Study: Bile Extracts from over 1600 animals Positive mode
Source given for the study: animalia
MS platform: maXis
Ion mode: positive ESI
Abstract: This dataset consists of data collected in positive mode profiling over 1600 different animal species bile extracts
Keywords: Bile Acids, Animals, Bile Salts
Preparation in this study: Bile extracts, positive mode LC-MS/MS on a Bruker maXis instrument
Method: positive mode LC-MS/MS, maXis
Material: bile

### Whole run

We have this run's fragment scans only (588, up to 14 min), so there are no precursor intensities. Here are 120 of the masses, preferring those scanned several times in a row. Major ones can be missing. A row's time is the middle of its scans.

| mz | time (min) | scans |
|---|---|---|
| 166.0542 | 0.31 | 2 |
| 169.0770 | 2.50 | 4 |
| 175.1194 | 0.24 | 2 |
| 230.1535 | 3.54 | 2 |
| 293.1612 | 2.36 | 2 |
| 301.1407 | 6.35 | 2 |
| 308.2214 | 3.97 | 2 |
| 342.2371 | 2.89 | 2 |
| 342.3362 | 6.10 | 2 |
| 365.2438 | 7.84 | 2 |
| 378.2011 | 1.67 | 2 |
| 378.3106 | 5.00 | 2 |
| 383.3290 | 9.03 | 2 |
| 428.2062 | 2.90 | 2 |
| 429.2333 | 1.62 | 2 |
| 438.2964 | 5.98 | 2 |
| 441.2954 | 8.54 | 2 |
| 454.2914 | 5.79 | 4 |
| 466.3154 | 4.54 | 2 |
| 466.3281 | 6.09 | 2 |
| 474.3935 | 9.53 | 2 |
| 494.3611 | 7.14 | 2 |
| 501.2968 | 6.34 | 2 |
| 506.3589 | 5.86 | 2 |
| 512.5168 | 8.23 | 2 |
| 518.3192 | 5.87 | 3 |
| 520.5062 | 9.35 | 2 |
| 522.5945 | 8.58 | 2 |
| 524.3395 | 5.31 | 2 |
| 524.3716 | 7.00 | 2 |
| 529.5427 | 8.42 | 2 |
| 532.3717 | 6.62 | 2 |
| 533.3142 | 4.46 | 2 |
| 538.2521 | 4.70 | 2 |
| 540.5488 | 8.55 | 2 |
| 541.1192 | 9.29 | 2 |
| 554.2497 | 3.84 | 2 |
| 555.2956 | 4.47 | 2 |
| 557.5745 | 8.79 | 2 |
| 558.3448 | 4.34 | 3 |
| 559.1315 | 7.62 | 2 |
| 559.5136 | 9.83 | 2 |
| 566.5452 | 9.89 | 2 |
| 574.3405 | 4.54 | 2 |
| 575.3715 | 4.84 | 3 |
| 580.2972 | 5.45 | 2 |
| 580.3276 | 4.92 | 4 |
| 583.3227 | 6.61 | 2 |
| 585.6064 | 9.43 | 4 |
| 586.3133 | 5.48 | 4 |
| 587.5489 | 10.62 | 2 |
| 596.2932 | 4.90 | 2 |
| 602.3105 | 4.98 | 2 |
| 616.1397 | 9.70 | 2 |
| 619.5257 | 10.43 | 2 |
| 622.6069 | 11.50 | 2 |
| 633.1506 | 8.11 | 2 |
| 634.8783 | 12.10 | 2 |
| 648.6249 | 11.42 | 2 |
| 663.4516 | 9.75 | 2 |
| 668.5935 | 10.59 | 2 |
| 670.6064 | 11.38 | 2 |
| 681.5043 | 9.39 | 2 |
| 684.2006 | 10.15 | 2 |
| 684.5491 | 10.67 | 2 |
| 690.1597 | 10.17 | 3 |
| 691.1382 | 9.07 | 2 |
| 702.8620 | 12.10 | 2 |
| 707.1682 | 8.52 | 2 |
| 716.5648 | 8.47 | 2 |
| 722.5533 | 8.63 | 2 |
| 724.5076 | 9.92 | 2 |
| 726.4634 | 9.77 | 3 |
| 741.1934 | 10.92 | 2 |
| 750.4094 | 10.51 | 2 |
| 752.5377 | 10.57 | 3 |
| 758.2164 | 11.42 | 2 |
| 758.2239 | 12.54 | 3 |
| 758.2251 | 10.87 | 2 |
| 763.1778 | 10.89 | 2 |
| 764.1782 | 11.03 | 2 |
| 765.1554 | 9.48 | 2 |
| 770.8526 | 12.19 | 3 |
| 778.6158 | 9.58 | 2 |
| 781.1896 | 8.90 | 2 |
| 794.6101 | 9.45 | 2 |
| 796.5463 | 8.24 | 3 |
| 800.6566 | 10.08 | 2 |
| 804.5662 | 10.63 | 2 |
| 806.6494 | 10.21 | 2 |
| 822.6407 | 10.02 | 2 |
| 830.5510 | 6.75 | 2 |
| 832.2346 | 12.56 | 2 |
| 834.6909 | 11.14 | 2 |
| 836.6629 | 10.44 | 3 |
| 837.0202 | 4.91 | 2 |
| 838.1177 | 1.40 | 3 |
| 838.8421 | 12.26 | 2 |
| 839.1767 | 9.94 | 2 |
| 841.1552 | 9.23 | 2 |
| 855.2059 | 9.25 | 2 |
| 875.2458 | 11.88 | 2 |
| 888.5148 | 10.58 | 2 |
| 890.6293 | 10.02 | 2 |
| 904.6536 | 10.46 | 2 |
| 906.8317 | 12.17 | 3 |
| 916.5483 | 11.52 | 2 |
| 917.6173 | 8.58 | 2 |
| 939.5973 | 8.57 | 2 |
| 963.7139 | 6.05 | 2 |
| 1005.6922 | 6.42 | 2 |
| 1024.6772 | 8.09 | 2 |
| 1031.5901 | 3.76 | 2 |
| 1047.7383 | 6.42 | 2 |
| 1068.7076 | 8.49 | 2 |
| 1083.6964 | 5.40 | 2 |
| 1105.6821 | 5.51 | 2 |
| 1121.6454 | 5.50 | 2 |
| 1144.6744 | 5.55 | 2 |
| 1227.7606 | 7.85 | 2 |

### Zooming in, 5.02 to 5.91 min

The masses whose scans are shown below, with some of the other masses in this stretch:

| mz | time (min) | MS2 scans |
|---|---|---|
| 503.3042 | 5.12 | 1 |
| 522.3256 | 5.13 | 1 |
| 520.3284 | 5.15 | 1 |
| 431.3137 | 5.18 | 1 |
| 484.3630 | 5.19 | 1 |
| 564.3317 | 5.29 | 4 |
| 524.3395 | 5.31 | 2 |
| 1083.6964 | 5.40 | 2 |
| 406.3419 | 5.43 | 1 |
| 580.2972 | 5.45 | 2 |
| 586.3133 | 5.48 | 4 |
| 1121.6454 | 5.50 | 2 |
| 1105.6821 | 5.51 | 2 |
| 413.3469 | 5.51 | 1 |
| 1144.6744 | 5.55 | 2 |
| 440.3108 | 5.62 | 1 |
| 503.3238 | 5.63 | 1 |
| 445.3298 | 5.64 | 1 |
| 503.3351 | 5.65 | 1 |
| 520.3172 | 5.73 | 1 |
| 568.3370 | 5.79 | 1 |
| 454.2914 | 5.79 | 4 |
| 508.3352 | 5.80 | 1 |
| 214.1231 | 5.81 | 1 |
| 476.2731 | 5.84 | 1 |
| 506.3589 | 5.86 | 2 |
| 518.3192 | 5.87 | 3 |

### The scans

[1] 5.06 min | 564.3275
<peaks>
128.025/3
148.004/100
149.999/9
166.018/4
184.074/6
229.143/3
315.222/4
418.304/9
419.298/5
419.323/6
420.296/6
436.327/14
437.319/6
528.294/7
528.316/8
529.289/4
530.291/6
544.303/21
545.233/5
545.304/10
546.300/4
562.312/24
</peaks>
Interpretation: C29H51NNaO6S+; most likely C29H51NO6S as [M+Na]+. No structure assigned. Class: Steroids and steroid derivatives. A better scan would help confirm this.
Peaks:
  149.999 C5H5NNaOS+
  420.296 C25H42NO2S+
  437.319 C28H46NaS+
Candidates for C29H51NO6S [M+Na]+, with the chance of each:
  3alpha,7alpha-dihydroxy-5beta-cholestan-26-oyl taurine, CC(CCCC(C)C1CCC2C3C(O)CC4CC(O)CCC4(C)C3CCC12C)C(=O)NCCS(=O)(=O)O (26%)
  CC(CCCCCC(=O)NCCS(=O)(=O)O)C1CCC2C3CCC4CC(O)CCC4(C)C3CC(O)C12C (in silico) (3%)
  none of these (71%)

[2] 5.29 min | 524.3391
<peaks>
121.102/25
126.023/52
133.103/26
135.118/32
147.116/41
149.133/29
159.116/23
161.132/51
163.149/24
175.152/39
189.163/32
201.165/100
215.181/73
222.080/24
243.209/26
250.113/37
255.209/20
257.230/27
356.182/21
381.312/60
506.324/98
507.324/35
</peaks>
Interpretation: [M+H-H2O]+ of C29H51NO6S; a weak lead is 3alpha,7alpha-dihydroxy-5beta-cholestan-26-oyl taurine, CC(CCCC(C)C1CCC2C3C(O)CC4CC(O)CCC4(C)C3CCC12C)C(=O)NCCS(=O)(=O)O or something close to it. Class: Steroids and steroid derivatives.
Peaks:
  121.102 C9H13+
  126.023 C2H8NO3S+
  133.103 C10H13+
  135.118 C10H15+
  147.116 C11H15+
  149.133 C11H17+
  159.116 C12H15+
  161.132 C12H17+
  163.149 C12H19+
  175.152 C10H23S+
  189.163 C14H21+
  201.165 C15H21+
  222.080 C8H16NO4S+
  243.209 C18H27+
  250.113 C10H20NO4S+
  255.209 C19H27+
  257.230 C16H33S+
  381.312 C27H41O+
Candidates for C29H51NO6S [M+H-H2O]+, with the chance of each:
  3alpha,7alpha-dihydroxy-5beta-cholestan-26-oyl taurine, CC(CCCC(C)C1CCC2C3C(O)CC4CC(O)CCC4(C)C3CCC12C)C(=O)NCCS(=O)(=O)O (41%)
  none of these (59%)

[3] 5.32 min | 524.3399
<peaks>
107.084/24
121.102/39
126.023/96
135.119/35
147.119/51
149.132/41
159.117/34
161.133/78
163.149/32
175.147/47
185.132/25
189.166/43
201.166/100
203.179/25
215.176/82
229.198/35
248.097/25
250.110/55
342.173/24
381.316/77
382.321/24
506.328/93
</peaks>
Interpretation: [M+H-H2O]+ of C29H51NO6S; a weak lead is 3alpha,7alpha-dihydroxy-5beta-cholestan-26-oyl taurine, CC(CCCC(C)C1CCC2C3C(O)CC4CC(O)CCC4(C)C3CCC12C)C(=O)NCCS(=O)(=O)O or something close to it. Class: Steroids and steroid derivatives.
Peaks:
  107.084 C8H11+
  121.102 C9H13+
  126.023 C2H8NO3S+
  147.119 C11H15+
  149.132 C11H17+
  159.117 C12H15+
  161.133 C12H17+
  163.149 C12H19+
  175.147 C13H19+
  185.132 C14H17+
  201.166 C12H25S+
  203.179 C15H23+
  248.097 C10H18NO4S+
  342.173 C17H28NO4S+
  506.328 C29H48NO4S+ (H2O lost)
Candidates for C29H51NO6S [M+H-H2O]+, with the chance of each:
  3alpha,7alpha-dihydroxy-5beta-cholestan-26-oyl taurine, CC(CCCC(C)C1CCC2C3C(O)CC4CC(O)CCC4(C)C3CCC12C)C(=O)NCCS(=O)(=O)O (41%)
  none of these (59%)

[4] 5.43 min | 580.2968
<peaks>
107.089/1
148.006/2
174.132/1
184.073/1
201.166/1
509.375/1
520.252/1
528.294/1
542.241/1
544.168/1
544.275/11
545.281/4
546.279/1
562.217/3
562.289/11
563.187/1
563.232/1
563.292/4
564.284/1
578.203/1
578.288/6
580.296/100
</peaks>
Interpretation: Neutral losses: H2O to 562.289, 2 H2O to 544.275. No confident formula. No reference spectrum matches.

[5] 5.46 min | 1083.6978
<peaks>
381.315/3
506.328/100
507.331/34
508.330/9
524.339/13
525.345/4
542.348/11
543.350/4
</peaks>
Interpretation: The ion is C58H103N2O12S2+. Class: Steroids and steroid derivatives.

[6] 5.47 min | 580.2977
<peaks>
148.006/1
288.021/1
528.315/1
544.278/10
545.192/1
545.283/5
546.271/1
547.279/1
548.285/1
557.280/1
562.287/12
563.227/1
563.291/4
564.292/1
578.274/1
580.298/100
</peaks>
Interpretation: Neutral losses: H2O to 562.287, 2 H2O to 544.278. No confident formula. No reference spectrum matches.

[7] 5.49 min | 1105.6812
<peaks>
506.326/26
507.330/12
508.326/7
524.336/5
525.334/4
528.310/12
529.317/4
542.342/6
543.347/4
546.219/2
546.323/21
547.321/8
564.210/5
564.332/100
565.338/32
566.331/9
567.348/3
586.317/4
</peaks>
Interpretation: Best ion formula, uncertain: C58H102N2NaO12S2+. Much of the strong signal is not assigned to this ion.

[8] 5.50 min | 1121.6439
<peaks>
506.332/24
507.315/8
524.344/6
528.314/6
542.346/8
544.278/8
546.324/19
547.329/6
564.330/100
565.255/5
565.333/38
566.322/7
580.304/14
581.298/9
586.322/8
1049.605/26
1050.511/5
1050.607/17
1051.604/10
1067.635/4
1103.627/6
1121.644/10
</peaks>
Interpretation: Best ion formula, uncertain: C58H102KN2O12S2+. Another ion of the same compound would help confirm this. Much of the strong signal is not assigned to this ion.

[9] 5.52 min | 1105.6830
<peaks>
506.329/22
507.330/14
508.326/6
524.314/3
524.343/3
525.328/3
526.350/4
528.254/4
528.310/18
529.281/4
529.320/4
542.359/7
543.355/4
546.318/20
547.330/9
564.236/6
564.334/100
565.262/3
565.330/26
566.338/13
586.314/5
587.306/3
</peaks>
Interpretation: Best ion formula, uncertain: C58H102N2NaO12S2+. Much of the strong signal is not assigned to this ion.

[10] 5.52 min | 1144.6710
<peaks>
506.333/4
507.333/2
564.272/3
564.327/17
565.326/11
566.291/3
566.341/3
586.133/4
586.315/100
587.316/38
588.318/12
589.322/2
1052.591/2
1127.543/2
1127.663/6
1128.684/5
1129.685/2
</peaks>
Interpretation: Best ion formula, uncertain: C60H99NNaO18+. Another ion of the same compound would help confirm this. Much of the strong signal is not assigned to this ion.

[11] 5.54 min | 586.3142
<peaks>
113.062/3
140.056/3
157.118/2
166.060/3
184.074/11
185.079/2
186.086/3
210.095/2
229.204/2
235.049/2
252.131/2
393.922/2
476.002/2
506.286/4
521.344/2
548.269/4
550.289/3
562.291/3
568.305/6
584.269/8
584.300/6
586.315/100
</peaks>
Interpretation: Neutral losses: H2O to 568.305. Fragments with one fitting formula: 113.062 C6H9O2+. No confident formula. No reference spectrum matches.

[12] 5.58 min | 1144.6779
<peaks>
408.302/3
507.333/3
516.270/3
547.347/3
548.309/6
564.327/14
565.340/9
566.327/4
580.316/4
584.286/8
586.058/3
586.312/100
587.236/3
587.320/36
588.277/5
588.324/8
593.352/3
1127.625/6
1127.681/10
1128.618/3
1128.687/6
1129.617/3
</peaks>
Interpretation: Best ion formula, uncertain: C60H99NNaO18+. Another ion of the same compound would help confirm this. Much of the strong signal is not assigned to this ion.

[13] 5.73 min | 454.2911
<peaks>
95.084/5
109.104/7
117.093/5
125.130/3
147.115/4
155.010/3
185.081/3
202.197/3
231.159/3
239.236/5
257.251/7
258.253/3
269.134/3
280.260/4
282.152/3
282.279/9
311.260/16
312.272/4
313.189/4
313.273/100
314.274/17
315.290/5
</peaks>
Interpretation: [M+H]+ of LPE 16:0, C21H44NO7P (rule-based lipid annotation).
Peaks:
  239.236 C16H31O+
  282.279 C18H36NO+
  311.260 C19H35O3+
  313.273 C19H37O3+
  315.290 C19H39O3+

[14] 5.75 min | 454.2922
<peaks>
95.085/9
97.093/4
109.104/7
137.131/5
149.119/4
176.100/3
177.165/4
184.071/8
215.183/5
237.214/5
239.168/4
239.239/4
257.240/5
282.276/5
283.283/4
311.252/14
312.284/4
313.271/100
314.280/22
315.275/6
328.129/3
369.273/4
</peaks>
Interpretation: The ion is C21H45NO7P+. Class: Glycerophospholipids.
Peaks:
  95.085 C7H11+
  137.131 C10H17+
  177.165 C13H21+
  313.271 C19H37O3+

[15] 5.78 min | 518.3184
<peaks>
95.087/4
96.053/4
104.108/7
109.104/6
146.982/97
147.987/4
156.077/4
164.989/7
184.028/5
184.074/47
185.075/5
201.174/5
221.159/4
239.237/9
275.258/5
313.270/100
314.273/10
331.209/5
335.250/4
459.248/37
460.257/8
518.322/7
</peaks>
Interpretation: The ion is C24H50NNaO7P+. Class: Glycerophospholipids.
Peaks:
  104.108 C5H14NO+
  146.982 C2H5NaO4P+
  239.237 C16H31O+
  275.258 C16H35O3+
  459.248 C21H41NaO7P+ (C3H9N lost)
  518.322 C24H50NNaO7P+ (precursor)

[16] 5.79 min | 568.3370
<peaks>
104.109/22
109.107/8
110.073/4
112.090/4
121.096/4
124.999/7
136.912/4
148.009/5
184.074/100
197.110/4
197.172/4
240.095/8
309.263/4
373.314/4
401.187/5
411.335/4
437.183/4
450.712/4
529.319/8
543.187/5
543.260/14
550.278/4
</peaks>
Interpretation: Probably LPC 22:6, C30H50NO7P, as [M+H]+.
Peaks:
  124.999 C2H6O4P+
  373.314 C25H41O2+

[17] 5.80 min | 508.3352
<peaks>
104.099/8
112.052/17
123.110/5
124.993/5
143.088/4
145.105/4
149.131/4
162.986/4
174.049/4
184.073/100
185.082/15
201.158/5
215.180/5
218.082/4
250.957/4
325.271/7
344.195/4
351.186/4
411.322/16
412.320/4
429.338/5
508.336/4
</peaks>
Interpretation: A weak lead: LPC 17:1, C25H50NO7P, [M+H]+.
Peaks:
  184.073 C5H15NO4P+
  185.082 C9H13O4+
  215.180 C16H23+
  218.082 C12H12NO3+
  325.271 C20H37O3+
  411.322 C21H48O5P+ (C4H3NO2 lost)
  412.320 C20H47NO5P+ (C5H4O2 lost)
  508.336 C25H51NO7P+ (precursor)

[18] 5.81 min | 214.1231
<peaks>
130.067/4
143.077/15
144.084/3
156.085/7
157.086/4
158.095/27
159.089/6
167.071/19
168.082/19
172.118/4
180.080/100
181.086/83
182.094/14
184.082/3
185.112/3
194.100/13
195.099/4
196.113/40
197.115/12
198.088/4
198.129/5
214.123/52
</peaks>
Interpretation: Neutral losses: H2O to 196.113, C2H6O to 168.082. No confident formula. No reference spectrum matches.

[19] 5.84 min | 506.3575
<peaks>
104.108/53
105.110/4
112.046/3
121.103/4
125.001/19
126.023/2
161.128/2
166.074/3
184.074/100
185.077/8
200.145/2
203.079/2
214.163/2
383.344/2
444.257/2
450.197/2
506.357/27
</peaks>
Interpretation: Probably LPC O-18:2, C26H52NO6P, as [M+H]+.
Peaks:
  104.108 C5H14NO+
  125.001 C2H6O4P+
  506.357 C26H53NO6P+ (precursor)

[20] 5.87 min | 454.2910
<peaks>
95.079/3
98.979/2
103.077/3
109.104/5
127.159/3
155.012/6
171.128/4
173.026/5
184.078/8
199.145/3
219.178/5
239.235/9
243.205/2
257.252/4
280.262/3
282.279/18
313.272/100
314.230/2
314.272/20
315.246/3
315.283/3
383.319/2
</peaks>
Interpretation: The ion is C21H45NO7P+. Class: Glycerophospholipids.
Peaks:
  239.235 C16H31O+
  282.279 C18H36NO+
  313.272 C19H37O3+

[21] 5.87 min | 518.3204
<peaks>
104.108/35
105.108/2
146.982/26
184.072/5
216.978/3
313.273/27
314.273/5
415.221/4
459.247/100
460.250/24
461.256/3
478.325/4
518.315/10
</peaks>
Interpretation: [M+Na]+ of LPC 16:0, C24H50NO7P.
Peaks:
  104.108 C5H14NO+
  146.982 C2H5NaO4P+
  313.273 C19H37O3+
  459.247 C21H41NaO7P+ (C3H9N lost)

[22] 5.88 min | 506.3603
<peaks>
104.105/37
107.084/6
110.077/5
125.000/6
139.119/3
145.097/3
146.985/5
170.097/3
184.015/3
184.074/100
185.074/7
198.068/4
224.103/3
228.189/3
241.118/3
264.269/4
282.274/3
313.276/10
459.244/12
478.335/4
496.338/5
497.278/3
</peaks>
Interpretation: A weak lead: LPC O-18:2, C26H52NO6P, [M+H]+.
Peaks:
  107.084 C8H11+
  125.000 C2H6O4P+
  146.985 C4H4O4P+
  313.276 C19H37O3+

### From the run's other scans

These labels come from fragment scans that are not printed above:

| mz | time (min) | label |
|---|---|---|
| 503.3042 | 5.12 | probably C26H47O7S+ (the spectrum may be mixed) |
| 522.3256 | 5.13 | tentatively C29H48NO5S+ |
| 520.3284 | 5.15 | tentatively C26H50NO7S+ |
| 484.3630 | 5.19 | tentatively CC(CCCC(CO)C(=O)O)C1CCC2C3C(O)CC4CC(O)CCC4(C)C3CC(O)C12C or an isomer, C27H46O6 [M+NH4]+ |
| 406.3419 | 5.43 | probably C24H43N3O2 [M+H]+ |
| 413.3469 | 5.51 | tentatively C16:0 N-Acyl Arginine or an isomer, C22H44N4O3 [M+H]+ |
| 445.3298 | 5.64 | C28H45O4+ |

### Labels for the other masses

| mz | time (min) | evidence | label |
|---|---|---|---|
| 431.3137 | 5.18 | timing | probably [M+H-2H2O]+ of the molecule that gives 484.3630 (C27H46O6) |
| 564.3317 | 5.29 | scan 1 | probably C29H51NO6S [M+Na]+ |
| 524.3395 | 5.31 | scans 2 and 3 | tentatively 3alpha,7alpha-dihydroxy-5beta-cholestan-26-oyl taurine or an isomer, C29H51NO6S [M+H-H2O]+ |
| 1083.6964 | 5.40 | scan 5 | C58H103N2O12S2+ |
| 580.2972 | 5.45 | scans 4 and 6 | unassigned |
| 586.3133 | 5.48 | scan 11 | unassigned |
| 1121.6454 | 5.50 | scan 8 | tentatively C58H102KN2O12S2+ (the spectrum may be mixed) |
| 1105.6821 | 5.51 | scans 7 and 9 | tentatively C58H102N2NaO12S2+ (the spectrum may be mixed) |
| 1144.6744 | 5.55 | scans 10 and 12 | tentatively C60H99NNaO18+ (the spectrum may be mixed) |
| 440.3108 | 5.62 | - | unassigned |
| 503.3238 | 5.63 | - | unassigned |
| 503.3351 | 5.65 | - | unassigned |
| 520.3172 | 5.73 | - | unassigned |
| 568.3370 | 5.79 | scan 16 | likely LPC 22:6, C30H50NO7P [M+H]+ |
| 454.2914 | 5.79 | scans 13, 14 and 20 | LPE 16:0, C21H44NO7P [M+H]+ |
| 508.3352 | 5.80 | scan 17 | tentatively LPC 17:1, C25H50NO7P [M+H]+ |
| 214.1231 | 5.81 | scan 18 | unassigned |
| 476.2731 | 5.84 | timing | probably [M+Na]+ of the molecule that gives 454.2914 (LPE 16:0) |
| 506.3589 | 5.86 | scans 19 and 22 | likely LPC O-18:2, C26H52NO6P [M+H]+ |
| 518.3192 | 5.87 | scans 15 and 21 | LPC 16:0, C24H50NO7P [M+Na]+ |

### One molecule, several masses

- At 5.19 min, 2 masses probably come from one molecule, tentatively CC(CCCC(CO)C(=O)O)C1CCC2C3C(O)CC4CC(O)CCC4(C)C3CC(O)C12C or an isomer (C27H46O6): 484.3630 [M+NH4]+ and 431.3137 [M+H-2H2O]+.
- At 5.79 min, 2 masses probably come from one molecule, LPE 16:0 (C21H44NO7P): 454.2914 [M+H]+ and 476.2731 [M+Na]+.